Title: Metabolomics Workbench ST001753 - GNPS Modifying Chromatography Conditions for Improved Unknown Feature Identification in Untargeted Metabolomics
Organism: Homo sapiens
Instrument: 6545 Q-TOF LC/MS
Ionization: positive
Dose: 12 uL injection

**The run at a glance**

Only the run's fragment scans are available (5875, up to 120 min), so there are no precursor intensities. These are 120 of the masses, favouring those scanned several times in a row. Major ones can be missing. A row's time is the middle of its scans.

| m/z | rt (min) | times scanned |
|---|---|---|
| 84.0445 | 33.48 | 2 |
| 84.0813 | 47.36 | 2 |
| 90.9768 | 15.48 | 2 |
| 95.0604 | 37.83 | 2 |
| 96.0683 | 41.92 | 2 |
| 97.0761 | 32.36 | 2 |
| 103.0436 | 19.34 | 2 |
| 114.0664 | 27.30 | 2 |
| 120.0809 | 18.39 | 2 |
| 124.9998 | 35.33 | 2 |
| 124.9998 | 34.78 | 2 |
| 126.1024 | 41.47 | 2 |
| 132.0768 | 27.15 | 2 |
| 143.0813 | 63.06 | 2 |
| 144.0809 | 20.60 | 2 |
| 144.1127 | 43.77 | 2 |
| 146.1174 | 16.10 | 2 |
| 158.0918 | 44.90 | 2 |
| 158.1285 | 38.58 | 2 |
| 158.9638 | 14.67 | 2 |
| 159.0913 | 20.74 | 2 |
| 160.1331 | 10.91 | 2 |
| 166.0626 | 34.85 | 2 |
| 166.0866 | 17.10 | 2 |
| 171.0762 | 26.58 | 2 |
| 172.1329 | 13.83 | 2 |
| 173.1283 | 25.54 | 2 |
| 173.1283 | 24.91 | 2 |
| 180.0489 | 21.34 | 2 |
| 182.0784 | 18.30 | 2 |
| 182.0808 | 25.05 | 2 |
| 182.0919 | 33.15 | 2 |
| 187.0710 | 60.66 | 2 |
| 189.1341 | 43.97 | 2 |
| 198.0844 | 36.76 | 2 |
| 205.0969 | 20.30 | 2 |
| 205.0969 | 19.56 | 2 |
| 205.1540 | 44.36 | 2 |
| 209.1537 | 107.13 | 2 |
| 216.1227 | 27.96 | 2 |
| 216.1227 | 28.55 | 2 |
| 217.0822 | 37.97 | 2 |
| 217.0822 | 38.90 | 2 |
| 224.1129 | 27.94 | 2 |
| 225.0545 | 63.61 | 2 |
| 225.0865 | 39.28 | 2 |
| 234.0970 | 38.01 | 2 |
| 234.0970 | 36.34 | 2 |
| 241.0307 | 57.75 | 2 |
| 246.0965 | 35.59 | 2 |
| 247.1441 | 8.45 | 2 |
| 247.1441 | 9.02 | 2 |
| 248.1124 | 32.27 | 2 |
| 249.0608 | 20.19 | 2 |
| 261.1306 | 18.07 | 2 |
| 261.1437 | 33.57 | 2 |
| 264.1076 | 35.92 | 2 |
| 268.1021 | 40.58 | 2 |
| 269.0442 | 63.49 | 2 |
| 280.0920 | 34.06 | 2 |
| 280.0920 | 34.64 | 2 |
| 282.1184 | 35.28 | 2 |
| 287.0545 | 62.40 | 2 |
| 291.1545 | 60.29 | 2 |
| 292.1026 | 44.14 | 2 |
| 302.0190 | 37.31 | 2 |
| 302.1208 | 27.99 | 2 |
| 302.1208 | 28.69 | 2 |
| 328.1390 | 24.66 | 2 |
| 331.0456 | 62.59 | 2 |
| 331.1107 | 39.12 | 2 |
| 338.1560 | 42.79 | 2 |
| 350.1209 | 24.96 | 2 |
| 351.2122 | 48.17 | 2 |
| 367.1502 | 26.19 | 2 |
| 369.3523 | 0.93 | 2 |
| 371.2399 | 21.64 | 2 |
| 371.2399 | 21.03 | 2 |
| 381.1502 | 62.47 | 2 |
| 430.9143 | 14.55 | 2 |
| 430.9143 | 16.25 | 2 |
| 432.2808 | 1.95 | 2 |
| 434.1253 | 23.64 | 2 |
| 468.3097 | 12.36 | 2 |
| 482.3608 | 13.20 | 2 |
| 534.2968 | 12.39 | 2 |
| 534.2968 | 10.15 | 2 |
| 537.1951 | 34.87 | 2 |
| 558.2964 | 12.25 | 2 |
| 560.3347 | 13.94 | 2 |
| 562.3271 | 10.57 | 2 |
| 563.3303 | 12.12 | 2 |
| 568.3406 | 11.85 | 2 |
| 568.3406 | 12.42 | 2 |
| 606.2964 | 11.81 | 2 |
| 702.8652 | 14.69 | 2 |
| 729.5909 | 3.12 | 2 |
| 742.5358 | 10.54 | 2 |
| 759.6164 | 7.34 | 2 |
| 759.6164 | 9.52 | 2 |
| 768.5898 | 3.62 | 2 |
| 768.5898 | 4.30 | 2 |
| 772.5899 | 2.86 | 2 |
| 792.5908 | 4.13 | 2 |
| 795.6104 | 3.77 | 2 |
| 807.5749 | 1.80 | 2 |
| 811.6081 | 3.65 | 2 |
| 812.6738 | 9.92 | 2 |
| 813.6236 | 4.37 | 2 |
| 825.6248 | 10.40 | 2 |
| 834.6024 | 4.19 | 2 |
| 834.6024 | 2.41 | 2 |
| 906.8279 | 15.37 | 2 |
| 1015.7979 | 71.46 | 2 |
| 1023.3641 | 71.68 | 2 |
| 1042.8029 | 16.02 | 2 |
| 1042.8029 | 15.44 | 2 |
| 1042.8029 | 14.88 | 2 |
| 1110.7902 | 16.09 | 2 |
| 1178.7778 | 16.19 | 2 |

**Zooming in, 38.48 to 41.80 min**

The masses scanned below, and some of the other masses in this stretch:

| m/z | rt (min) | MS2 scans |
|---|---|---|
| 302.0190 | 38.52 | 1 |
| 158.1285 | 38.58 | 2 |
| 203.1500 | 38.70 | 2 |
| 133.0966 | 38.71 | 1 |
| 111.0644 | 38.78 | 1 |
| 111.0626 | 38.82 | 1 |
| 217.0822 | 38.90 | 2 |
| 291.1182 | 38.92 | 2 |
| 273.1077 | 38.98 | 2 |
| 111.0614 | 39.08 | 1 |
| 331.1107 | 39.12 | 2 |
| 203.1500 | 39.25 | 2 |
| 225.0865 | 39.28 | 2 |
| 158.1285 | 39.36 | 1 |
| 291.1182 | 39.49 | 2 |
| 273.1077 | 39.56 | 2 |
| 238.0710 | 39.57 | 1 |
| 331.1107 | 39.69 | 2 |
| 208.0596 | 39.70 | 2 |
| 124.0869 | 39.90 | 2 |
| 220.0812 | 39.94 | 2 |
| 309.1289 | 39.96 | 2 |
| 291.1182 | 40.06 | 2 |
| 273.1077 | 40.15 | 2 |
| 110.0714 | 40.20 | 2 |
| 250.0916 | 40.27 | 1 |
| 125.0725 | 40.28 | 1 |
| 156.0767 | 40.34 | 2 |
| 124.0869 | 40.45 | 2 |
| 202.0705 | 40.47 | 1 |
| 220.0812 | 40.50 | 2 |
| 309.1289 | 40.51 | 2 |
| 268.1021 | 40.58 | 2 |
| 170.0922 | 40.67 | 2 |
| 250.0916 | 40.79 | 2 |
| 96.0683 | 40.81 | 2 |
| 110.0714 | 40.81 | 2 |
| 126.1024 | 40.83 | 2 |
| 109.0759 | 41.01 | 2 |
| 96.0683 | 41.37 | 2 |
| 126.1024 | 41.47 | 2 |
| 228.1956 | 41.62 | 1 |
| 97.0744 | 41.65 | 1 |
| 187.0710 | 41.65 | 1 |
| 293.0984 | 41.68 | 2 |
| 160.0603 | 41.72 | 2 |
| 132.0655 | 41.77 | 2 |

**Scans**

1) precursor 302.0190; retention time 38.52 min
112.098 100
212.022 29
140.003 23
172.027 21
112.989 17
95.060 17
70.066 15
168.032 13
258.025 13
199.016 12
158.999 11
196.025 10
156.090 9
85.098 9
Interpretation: Fragments with one fitting formula: 95.060 C5H7N2+, 70.066 C4H8N+. Formula: undetermined. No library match.

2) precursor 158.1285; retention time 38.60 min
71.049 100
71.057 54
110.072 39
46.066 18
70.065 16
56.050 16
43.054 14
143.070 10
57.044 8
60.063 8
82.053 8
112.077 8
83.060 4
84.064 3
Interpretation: Ion formula C7H16N3O+; adduct and structure open.
Fragment ions:
  43.054 = C3H7+
  46.066 = C2H8N+
  56.050 = C3H6N+
  57.044 = C2H5N2+
  70.065 = C4H8N+ loss of C3H8N2O
  71.049 = C4H7O+ loss of C3H9N3
  83.060 = C4H7N2+ loss of C3H9NO
  110.072 = C5H8N3+

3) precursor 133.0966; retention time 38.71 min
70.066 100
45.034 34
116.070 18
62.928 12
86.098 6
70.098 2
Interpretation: Ion C5H13N2O2+, likely [M+H]+ of C5H12N2O2; structure open. Class: Carboxylic acids and derivatives.
Fragment ions:
  45.034 = C2H5O+ loss of C3H8N2O
  70.066 = C4H8N+ loss of CH5NO2
  116.070 = C5H10NO2+ loss of NH3
Structure candidates for C5H12N2O2 [M+H]+, most likely first:
  Ornithine, NCCCC(N)C(=O)O (21%)
  2-(1-aminoethylamino)propanoic acid, CC(N)NC(C)C(=O)O (12%)
  2-(2-aminoethylamino)propanoic acid, CC(NCCN)C(=O)O (3%)
  not listed (64%)

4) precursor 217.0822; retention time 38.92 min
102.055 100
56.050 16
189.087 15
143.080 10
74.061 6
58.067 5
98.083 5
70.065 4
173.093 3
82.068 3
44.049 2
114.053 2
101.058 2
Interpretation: Ion C8H13N2O5+, likely [M+H]+ of C8H12N2O5; structure open. Class: Carboxylic acids and derivatives.
Fragment ions:
  56.050 = C3H6N+
  74.061 = C3H8NO+
  102.055 = C4H8NO2+
  189.087 = C7H13N2O4+ loss of CO
Structure candidates, most likely first:
  2-[4-(carboxymethyl)-3-oxopiperazin-1-yl]acetic acid, O=C(O)CN1CCN(CC(=O)O)C(=O)C1 as [M+H]+ (29%)
  Ethylenediaminetriacetic acid, O=C(O)CNCCN(CC(=O)O)CC(=O)O as [M+H-H2O]+ (18%)
  not listed (53%)

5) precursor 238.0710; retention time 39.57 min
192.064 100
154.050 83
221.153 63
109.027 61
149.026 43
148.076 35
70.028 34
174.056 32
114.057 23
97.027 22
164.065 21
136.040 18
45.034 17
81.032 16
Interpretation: Tentative composition C11H12NO5+. This ion alone may not settle the call.

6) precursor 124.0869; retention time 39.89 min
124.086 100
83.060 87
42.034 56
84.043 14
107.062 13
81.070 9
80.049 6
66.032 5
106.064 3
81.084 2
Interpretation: Ion formula C6H10N3+; adduct and structure open.
Fragment ions:
  42.034 = C2H4N+ loss of C4H6N2
  80.049 = C5H6N+ loss of CH4N2
  83.060 = C4H7N2+ loss of C2H3N
  124.086 = C6H10N3+ (precursor)

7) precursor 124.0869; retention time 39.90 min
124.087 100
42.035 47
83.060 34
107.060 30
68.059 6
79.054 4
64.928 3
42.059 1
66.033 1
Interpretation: Ion formula C6H10N3+; adduct and structure open.
Fragment ions:
  42.035 = C2H4N+ loss of C4H6N2
  83.060 = C4H7N2+ loss of C2H3N
  107.060 = C6H7N2+ loss of NH3
  124.087 = C6H10N3+ (precursor)

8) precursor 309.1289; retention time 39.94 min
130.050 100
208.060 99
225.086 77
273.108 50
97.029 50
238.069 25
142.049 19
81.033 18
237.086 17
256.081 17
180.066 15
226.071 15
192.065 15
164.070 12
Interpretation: Ion C11H21N2O8+, likely [M+H]+ of C11H20N2O8; structure open.
Fragment ions:
  81.033 = C5H5O+
  97.029 = C5H5O2+
  130.050 = C5H8NO3+
  142.049 = C6H8NO3+
  164.070 = C9H10NO2+
  180.066 = C9H10NO3+
  192.065 = C10H10NO3+
  208.060 = C10H10NO4+
  225.086 = C10H13N2O4+
  226.071 = C10H12NO5+
  237.086 = C11H13N2O4+
  256.081 = C11H14NO6+ loss of 2 H2O + NH3
  273.108 = C11H17N2O6+ loss of 2 H2O
Structure candidates for C11H20N2O8 [M+H]+, most likely first:
  NC(=O)CCC(NCC(=O)C(O)C(O)C(O)CO)C(=O)O (45%)
  NC(=O)CCC(NC(C=O)C(O)C(O)C(O)CO)C(=O)O (in silico) (3%)
  not listed (52%)

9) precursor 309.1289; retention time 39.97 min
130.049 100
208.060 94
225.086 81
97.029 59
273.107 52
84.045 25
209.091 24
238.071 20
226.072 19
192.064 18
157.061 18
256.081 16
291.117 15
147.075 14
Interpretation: Ion C11H21N2O8+, likely [M+H]+ of C11H20N2O8; structure open.
Fragment ions:
  84.045 = C4H6NO+
  97.029 = C5H5O2+
  130.049 = C5H8NO3+
  147.075 = C5H11N2O3+
  157.061 = C6H9N2O3+
  208.060 = C10H10NO4+
  209.091 = C10H13N2O3+
  225.086 = C10H13N2O4+
  238.071 = C11H12NO5+
  256.081 = C11H14NO6+ loss of 2 H2O + NH3
  273.107 = C11H17N2O6+ loss of 2 H2O
  291.117 = C11H19N2O7+ loss of H2O
Structure candidates for C11H20N2O8 [M+H]+, most likely first:
  NC(=O)CCC(NCC(=O)C(O)C(O)C(O)CO)C(=O)O (45%)
  NC(=O)CCC(NC(C=O)C(O)C(O)C(O)CO)C(=O)O (in silico) (3%)
  not listed (52%)

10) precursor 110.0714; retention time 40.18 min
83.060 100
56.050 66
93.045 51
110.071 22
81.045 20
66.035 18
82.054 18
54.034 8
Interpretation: Ion C5H8N3+, likely [M+H]+ of C5H7N3; structure open.
Fragment ions:
  54.034 = C3H4N+ loss of C2H4N2
  56.050 = C3H6N+ loss of C2H2N2
  66.035 = C4H4N+ loss of CH4N2
  81.045 = C4H5N2+ loss of CH3N
  83.060 = C4H7N2+ loss of HCN
  93.045 = C5H5N2+ loss of NH3
  110.071 = C5H8N3+ (precursor)
Structure candidates for C5H7N3 [M+H]+, most likely first:
  2-(1H-imidazol-5-yl)ethenamine, NC=Cc1cnc[nH]1 (7%)
  3,4-diaminopyridine, N=c1cc[nH]cc1N (4%)
  not listed (89%)

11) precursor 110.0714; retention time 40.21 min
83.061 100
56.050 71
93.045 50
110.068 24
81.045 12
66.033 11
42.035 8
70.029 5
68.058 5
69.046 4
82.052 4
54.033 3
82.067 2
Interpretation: Ion C5H8N3+, likely [M+H]+ of C5H7N3; structure open.
Fragment ions:
  42.035 = C2H4N+ loss of C3H4N2
  56.050 = C3H6N+ loss of C2H2N2
  66.033 = C4H4N+ loss of CH4N2
  69.046 = C3H5N2+ loss of C2H3N
  81.045 = C4H5N2+ loss of CH3N
  83.061 = C4H7N2+ loss of HCN
  93.045 = C5H5N2+ loss of NH3
Structure candidates for C5H7N3 [M+H]+, most likely first:
  2-(1H-imidazol-5-yl)ethenamine, NC=Cc1cnc[nH]1 (7%)
  3,4-diaminopyridine, N=c1cc[nH]cc1N (4%)
  not listed (89%)

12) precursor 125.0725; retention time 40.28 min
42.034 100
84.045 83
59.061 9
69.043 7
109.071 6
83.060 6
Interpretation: Ion formula C6H9N2O+; adduct and structure open.
Fragment ions:
  42.034 = C2H4N+ loss of C4H5NO
  59.061 = C2H7N2+ loss of C4H2O
  83.060 = C4H7N2+ loss of C2H2O
  84.045 = C4H6NO+ loss of C2H3N

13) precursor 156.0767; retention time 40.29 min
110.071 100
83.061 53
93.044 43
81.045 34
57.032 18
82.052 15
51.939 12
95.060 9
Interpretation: [M+H]+ of histidine (C6H9N3O2); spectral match. NC(Cc1cnc[nH]1)C(=O)O.
Fragment ions:
  81.045 = C4H5N2+ (*Cc1cnc[nH]1)
  83.061 = C4H7N2+ (*Cc1cnc[nH]1)
  93.044 = C5H5N2+ loss of CH5NO2
  95.060 = C5H7N2+ loss of CH3NO2
  110.071 = C5H8N3+ histidine immonium

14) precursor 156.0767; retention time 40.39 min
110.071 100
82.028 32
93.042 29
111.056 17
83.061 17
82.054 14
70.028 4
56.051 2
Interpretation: Tentative: histidine (C6H9N3O2, [M+H]+), NC(Cc1cnc[nH]1)C(=O)O, or a close isomer.
Fragment ions:
  110.071 = C5H8N3+ loss of CH2O2

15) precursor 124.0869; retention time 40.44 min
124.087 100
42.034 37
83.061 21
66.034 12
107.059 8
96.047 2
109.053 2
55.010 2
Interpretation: Ion formula C6H10N3+; adduct and structure open.
Fragment ions:
  42.034 = C2H4N+ loss of C4H6N2
  66.034 = C4H4N+ loss of C2H6N2
  83.061 = C4H7N2+ loss of C2H3N
  107.059 = C6H7N2+ loss of NH3
  124.087 = C6H10N3+ (precursor)

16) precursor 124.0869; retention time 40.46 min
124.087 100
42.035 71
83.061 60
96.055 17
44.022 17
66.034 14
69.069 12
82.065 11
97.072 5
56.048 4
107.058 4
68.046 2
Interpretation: Ion formula C6H10N3+; adduct and structure open.
Fragment ions:
  42.035 = C2H4N+ loss of C4H6N2
  66.034 = C4H4N+ loss of C2H6N2
  69.069 = C5H9+ loss of CHN3
  82.065 = C5H8N+ loss of CH2N2
  83.061 = C4H7N2+ loss of C2H3N
  96.055 = C4H6N3+ loss of C2H4
  124.087 = C6H10N3+ (precursor)

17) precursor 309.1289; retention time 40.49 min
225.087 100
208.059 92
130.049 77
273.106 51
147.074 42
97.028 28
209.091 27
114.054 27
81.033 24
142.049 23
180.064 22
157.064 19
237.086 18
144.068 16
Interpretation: Ion C11H21N2O8+, likely [M+H]+ of C11H20N2O8; structure open. Class: Carboxylic acids and derivatives.
Fragment ions:
  81.033 = C5H5O+
  97.028 = C5H5O2+
  114.054 = C5H8NO2+
  130.049 = C5H8NO3+
  142.049 = C6H8NO3+
  144.068 = C9H8N2+•
  208.059 = C10H10NO4+
  209.091 = C10H13N2O3+
  225.087 = C10H13N2O4+
  237.086 = C11H13N2O4+
  273.106 = C11H17N2O6+ loss of 2 H2O
Structure candidates for C11H20N2O8 [M+H]+, most likely first:
  NC(=O)CCC(NCC(=O)C(O)C(O)C(O)CO)C(=O)O (45%)
  NC(=O)CCC(NC(C=O)C(O)C(O)C(O)CO)C(=O)O (in silico) (3%)
  not listed (52%)

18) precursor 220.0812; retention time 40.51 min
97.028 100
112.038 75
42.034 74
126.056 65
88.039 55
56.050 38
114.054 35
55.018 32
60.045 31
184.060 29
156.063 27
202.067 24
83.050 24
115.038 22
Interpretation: Ion formula C8H14NO6+; adduct and structure open.
Fragment ions:
  42.034 = C2H4N+
  55.018 = C3H3O+
  56.050 = C3H6N+
  60.045 = C2H6NO+
  88.039 = C3H6NO2+
  97.028 = C5H5O2+
  184.060 = C8H10NO4+ loss of 2 H2O

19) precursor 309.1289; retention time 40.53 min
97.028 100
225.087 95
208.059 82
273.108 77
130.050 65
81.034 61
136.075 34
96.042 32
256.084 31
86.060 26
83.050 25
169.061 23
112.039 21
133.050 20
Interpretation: Ion C11H21N2O8+, likely [M+H]+ of C11H20N2O8; structure open. Class: Carboxylic acids and derivatives.
Fragment ions:
  81.034 = C5H5O+
  83.050 = C5H7O+
  86.060 = C4H8NO+
  97.028 = C5H5O2+
  112.039 = C5H6NO2+
  130.050 = C5H8NO3+
  133.050 = C5H9O4+
  136.075 = C8H10NO+
  169.061 = C7H9N2O3+
  208.059 = C10H10NO4+
  225.087 = C10H13N2O4+
  273.108 = C11H17N2O6+ loss of 2 H2O
Structure candidates for C11H20N2O8 [M+H]+, most likely first:
  NC(=O)CCC(NCC(=O)C(O)C(O)C(O)CO)C(=O)O (45%)
  NC(=O)CCC(NC(C=O)C(O)C(O)C(O)CO)C(=O)O (in silico) (3%)
  not listed (52%)

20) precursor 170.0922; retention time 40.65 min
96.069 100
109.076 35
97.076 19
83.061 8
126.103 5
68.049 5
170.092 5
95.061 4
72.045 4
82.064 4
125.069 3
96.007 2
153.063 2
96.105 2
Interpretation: 3-methylhistidine, C7H11N3O2, [M+H]+, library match (level 2). SMILES Cn1cncc1CC(N)C(=O)O The spectrum does not separate it from 1-Methyl-L-histidine (Cn1cnc(CC(N)C(=O)O)c1).
Fragment ions:
  68.049 = C4H6N+
  95.061 = C5H7N2+ loss of C2H5NO2
  97.076 = C5H9N2+ loss of C2H3NO2
  109.076 = C6H9N2+ loss of CH3NO2
  126.103 = C6H12N3+ loss of CO2
  170.092 = C7H12N3O2+ (precursor)

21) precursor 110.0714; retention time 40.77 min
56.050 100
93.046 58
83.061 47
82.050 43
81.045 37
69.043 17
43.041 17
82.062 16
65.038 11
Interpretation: Ion C5H8N3+, likely [M+H]+ of C5H7N3; structure open.
Fragment ions:
  56.050 = C3H6N+ loss of C2H2N2
  81.045 = C4H5N2+ loss of CH3N
  83.061 = C4H7N2+ loss of HCN

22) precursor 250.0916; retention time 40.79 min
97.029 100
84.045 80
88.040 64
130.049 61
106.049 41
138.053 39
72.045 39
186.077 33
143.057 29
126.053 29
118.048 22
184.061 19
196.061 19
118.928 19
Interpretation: Ion formula C9H16NO7+; adduct and structure open.
Fragment ions:
  72.045 = C3H6NO+
  84.045 = C4H6NO+
  88.040 = C3H6NO2+
  97.029 = C5H5O2+
  106.049 = C3H8NO3+
  130.049 = C5H8NO3+
  184.061 = C8H10NO4+
  186.077 = C8H12NO4+ loss of CH2O2 + H2O
  196.061 = C9H10NO4+ loss of 3 H2O
Structure candidates for C9H17NO8 [M+H-H2O]+, most likely first:
  N-(1-Deoxy-1-fructosyl)serine, O=C(O)C(CO)NCC1(O)OC(CO)C(O)C1O (6%)
  O=C(O)C(CO)NCC(=O)C(O)C(O)C(O)CO (5%)
  O=C(O)C(CO)NCC1(O)OCC(O)C(O)C1O (5%)
  O=CC(NC(CO)C(=O)O)C(O)C(O)C(O)CO (in silico) (3%)
  not listed (81%)

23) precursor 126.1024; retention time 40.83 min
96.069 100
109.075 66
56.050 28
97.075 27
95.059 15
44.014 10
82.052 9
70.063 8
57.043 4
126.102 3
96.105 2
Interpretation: Putatively 3-methylhistamine (C6H11N3, [M+H]+): Cn1cncc1CCN.
Fragment ions:
  56.050 = C3H6N+ loss of C3H6N2
  97.075 = C5H9N2+ loss of CH3N
  109.075 = C6H9N2+ loss of NH3
  126.102 = C6H12N3+ (precursor)

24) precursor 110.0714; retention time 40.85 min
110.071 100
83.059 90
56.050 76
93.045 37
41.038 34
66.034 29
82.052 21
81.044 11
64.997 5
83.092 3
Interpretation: Ion C5H8N3+, likely [M+H]+ of C5H7N3; structure open.
Fragment ions:
  41.038 = C3H5+ loss of C2H3N3
  56.050 = C3H6N+ loss of C2H2N2
  66.034 = C4H4N+ loss of CH4N2
  81.044 = C4H5N2+ loss of CH3N
  83.059 = C4H7N2+ loss of HCN
  93.045 = C5H5N2+ loss of NH3
  110.071 = C5H8N3+ (precursor)
Structure candidates for C5H7N3 [M+H]+, most likely first:
  2-(1H-imidazol-5-yl)ethenamine, NC=Cc1cnc[nH]1 (6%)
  3,4-diaminopyridine, N=c1cc[nH]cc1N (4%)
  not listed (90%)

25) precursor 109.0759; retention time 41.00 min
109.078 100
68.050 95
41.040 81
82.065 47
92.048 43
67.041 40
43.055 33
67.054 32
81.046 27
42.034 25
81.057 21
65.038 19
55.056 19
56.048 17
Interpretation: Precursor loses HCN to 82.065. Fragments with one fitting formula: 82.065 C5H8N+, 68.050 C4H6N+, 67.054 C5H7+, 42.034 C2H4N+. Formula: undetermined. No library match.

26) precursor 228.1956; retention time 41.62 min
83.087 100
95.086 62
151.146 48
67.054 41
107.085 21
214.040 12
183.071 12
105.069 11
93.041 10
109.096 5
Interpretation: Tentative composition C13H26NO2+. The call may need more than this one scan.

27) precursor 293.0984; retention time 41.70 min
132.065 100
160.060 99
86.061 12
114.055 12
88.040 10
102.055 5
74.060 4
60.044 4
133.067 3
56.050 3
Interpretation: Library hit: EDTA; C10H16N2O8; [M+H]+; O=C(O)CN(CCN(CC(=O)O)CC(=O)O)CC(=O)O.
Fragment ions:
  56.050 = C3H6N+
  60.044 = C2H6NO+
  74.060 = C3H8NO+
  86.061 = C4H8NO+
  88.040 = C3H6NO2+
  102.055 = C4H8NO2+
  114.055 = C5H8NO2+
  132.065 = C5H10NO3+
  160.060 = C6H10NO4+ (*CCN(CC(=O)O)CC(=O)O)

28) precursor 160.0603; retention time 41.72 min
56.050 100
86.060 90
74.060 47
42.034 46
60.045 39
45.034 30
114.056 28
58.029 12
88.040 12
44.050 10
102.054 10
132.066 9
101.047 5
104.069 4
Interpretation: Ion formula C6H10NO4+; adduct and structure open.
Fragment ions:
  42.034 = C2H4N+
  44.050 = C2H6N+
  45.034 = C2H5O+
  56.050 = C3H6N+
  58.029 = C2H4NO+
  60.045 = C2H6NO+
  74.060 = C3H8NO+ loss of C3H2O3
  86.060 = C4H8NO+ loss of C2H2O3
  88.040 = C3H6NO2+ loss of C3H4O2
  102.054 = C4H8NO2+ loss of C2H2O2
  114.056 = C5H8NO2+ loss of CH2O2
  132.066 = C5H10NO3+ loss of CO

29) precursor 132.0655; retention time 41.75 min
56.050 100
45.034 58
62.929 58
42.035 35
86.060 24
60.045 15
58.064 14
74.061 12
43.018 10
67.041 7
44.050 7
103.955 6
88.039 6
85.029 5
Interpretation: Ion formula C5H10NO3+; adduct and structure open.
Fragment ions:
  43.018 = C2H3O+ loss of C3H7NO2
  44.050 = C2H6N+ loss of C3H4O3
  45.034 = C2H5O+ loss of C3H5NO2
  56.050 = C3H6N+ loss of C2H4O3
  60.045 = C2H6NO+ loss of C3H4O2
  74.061 = C3H8NO+ loss of C2H2O2
  85.029 = C4H5O2+ loss of CH5NO
  86.060 = C4H8NO+ loss of CH2O2
  88.039 = C3H6NO2+ loss of C2H4O

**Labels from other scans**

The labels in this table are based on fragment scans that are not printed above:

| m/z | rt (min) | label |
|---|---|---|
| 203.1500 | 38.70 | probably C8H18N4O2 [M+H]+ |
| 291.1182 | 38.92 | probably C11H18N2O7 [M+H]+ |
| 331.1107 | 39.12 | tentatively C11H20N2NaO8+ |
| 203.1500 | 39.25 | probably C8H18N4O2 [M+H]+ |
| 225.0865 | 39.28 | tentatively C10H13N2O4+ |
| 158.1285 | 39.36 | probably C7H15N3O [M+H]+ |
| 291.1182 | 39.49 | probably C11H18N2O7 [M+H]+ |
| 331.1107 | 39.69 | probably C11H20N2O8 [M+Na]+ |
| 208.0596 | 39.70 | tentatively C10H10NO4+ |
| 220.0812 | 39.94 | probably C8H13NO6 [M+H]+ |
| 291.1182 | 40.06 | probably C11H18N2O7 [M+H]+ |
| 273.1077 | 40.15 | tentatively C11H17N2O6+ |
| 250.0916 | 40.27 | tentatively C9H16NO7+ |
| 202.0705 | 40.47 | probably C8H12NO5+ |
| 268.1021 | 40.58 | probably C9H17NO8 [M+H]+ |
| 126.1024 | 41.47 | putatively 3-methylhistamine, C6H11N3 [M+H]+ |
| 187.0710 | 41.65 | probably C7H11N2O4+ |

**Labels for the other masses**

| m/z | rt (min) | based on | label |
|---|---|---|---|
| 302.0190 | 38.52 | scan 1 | unlabelled |
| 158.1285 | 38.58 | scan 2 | C7H16N3O+ |
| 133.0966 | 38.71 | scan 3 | probably C5H12N2O2 [M+H]+ |
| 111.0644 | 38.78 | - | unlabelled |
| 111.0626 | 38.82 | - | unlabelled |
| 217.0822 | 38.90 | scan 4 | probably C8H12N2O5 [M+H]+ |
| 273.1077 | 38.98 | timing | probably [M+H-H2O]+ of the molecule that gives 291.1182 (C11H18N2O7) |
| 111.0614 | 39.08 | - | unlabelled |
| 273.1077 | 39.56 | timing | probably [M+H-H2O]+ of the molecule that gives 291.1182 (C11H18N2O7) |
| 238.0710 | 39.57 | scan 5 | tentatively C11H12NO5+ |
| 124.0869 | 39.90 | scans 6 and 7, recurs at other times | C6H10N3+ (perhaps background, or a peak's tail) |
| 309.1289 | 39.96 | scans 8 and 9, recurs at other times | probably C11H20N2O8 [M+H]+ (perhaps background, or a peak's tail) |
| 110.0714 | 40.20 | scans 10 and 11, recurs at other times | probably C5H7N3 [M+H]+ (perhaps background, or a peak's tail) |
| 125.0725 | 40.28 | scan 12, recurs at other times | C6H9N2O+ (perhaps background, or a peak's tail) |
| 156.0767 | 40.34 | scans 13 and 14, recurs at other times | putatively histidine, C6H9N3O2 [M+H]+ (perhaps background, or a peak's tail) |
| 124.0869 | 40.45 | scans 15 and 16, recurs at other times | C6H10N3+ (perhaps background, or a peak's tail) |
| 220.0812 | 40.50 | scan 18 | C8H14NO6+ |
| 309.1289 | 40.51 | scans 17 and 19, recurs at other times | probably C11H20N2O8 [M+H]+ (perhaps background, or a peak's tail) |
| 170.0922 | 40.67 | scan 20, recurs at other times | putatively 3-methylhistidine or an isomer, C7H11N3O2 [M+H]+ (perhaps background, or a peak's tail) |
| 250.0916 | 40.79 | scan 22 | C9H16NO7+ |
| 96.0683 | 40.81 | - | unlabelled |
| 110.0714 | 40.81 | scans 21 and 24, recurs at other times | probably C5H7N3 [M+H]+ (perhaps background, or a peak's tail) |
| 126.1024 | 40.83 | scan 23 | putatively 3-methylhistamine, C6H11N3 [M+H]+ |
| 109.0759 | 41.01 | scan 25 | unlabelled |
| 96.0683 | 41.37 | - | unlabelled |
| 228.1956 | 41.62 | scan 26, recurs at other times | tentatively C13H26NO2+ (perhaps background, or a peak's tail) |
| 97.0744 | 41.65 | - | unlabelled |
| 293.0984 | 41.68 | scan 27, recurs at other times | putatively EDTA, C10H16N2O8 [M+H]+, usually a lab contaminant (perhaps background, or a peak's tail) |
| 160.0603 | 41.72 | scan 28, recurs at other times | C6H10NO4+ (perhaps background, or a peak's tail) |
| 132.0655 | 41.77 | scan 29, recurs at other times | C5H10NO3+ (perhaps background, or a peak's tail) |

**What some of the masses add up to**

- At 38.92 min, 2 masses probably come from one molecule, C11H18N2O7: 291.1182 [M+H]+ and 273.1077 [M+H-H2O]+.
- At 39.49 min, 2 masses probably come from one molecule, C11H18N2O7: 291.1182 [M+H]+ and 273.1077 [M+H-H2O]+.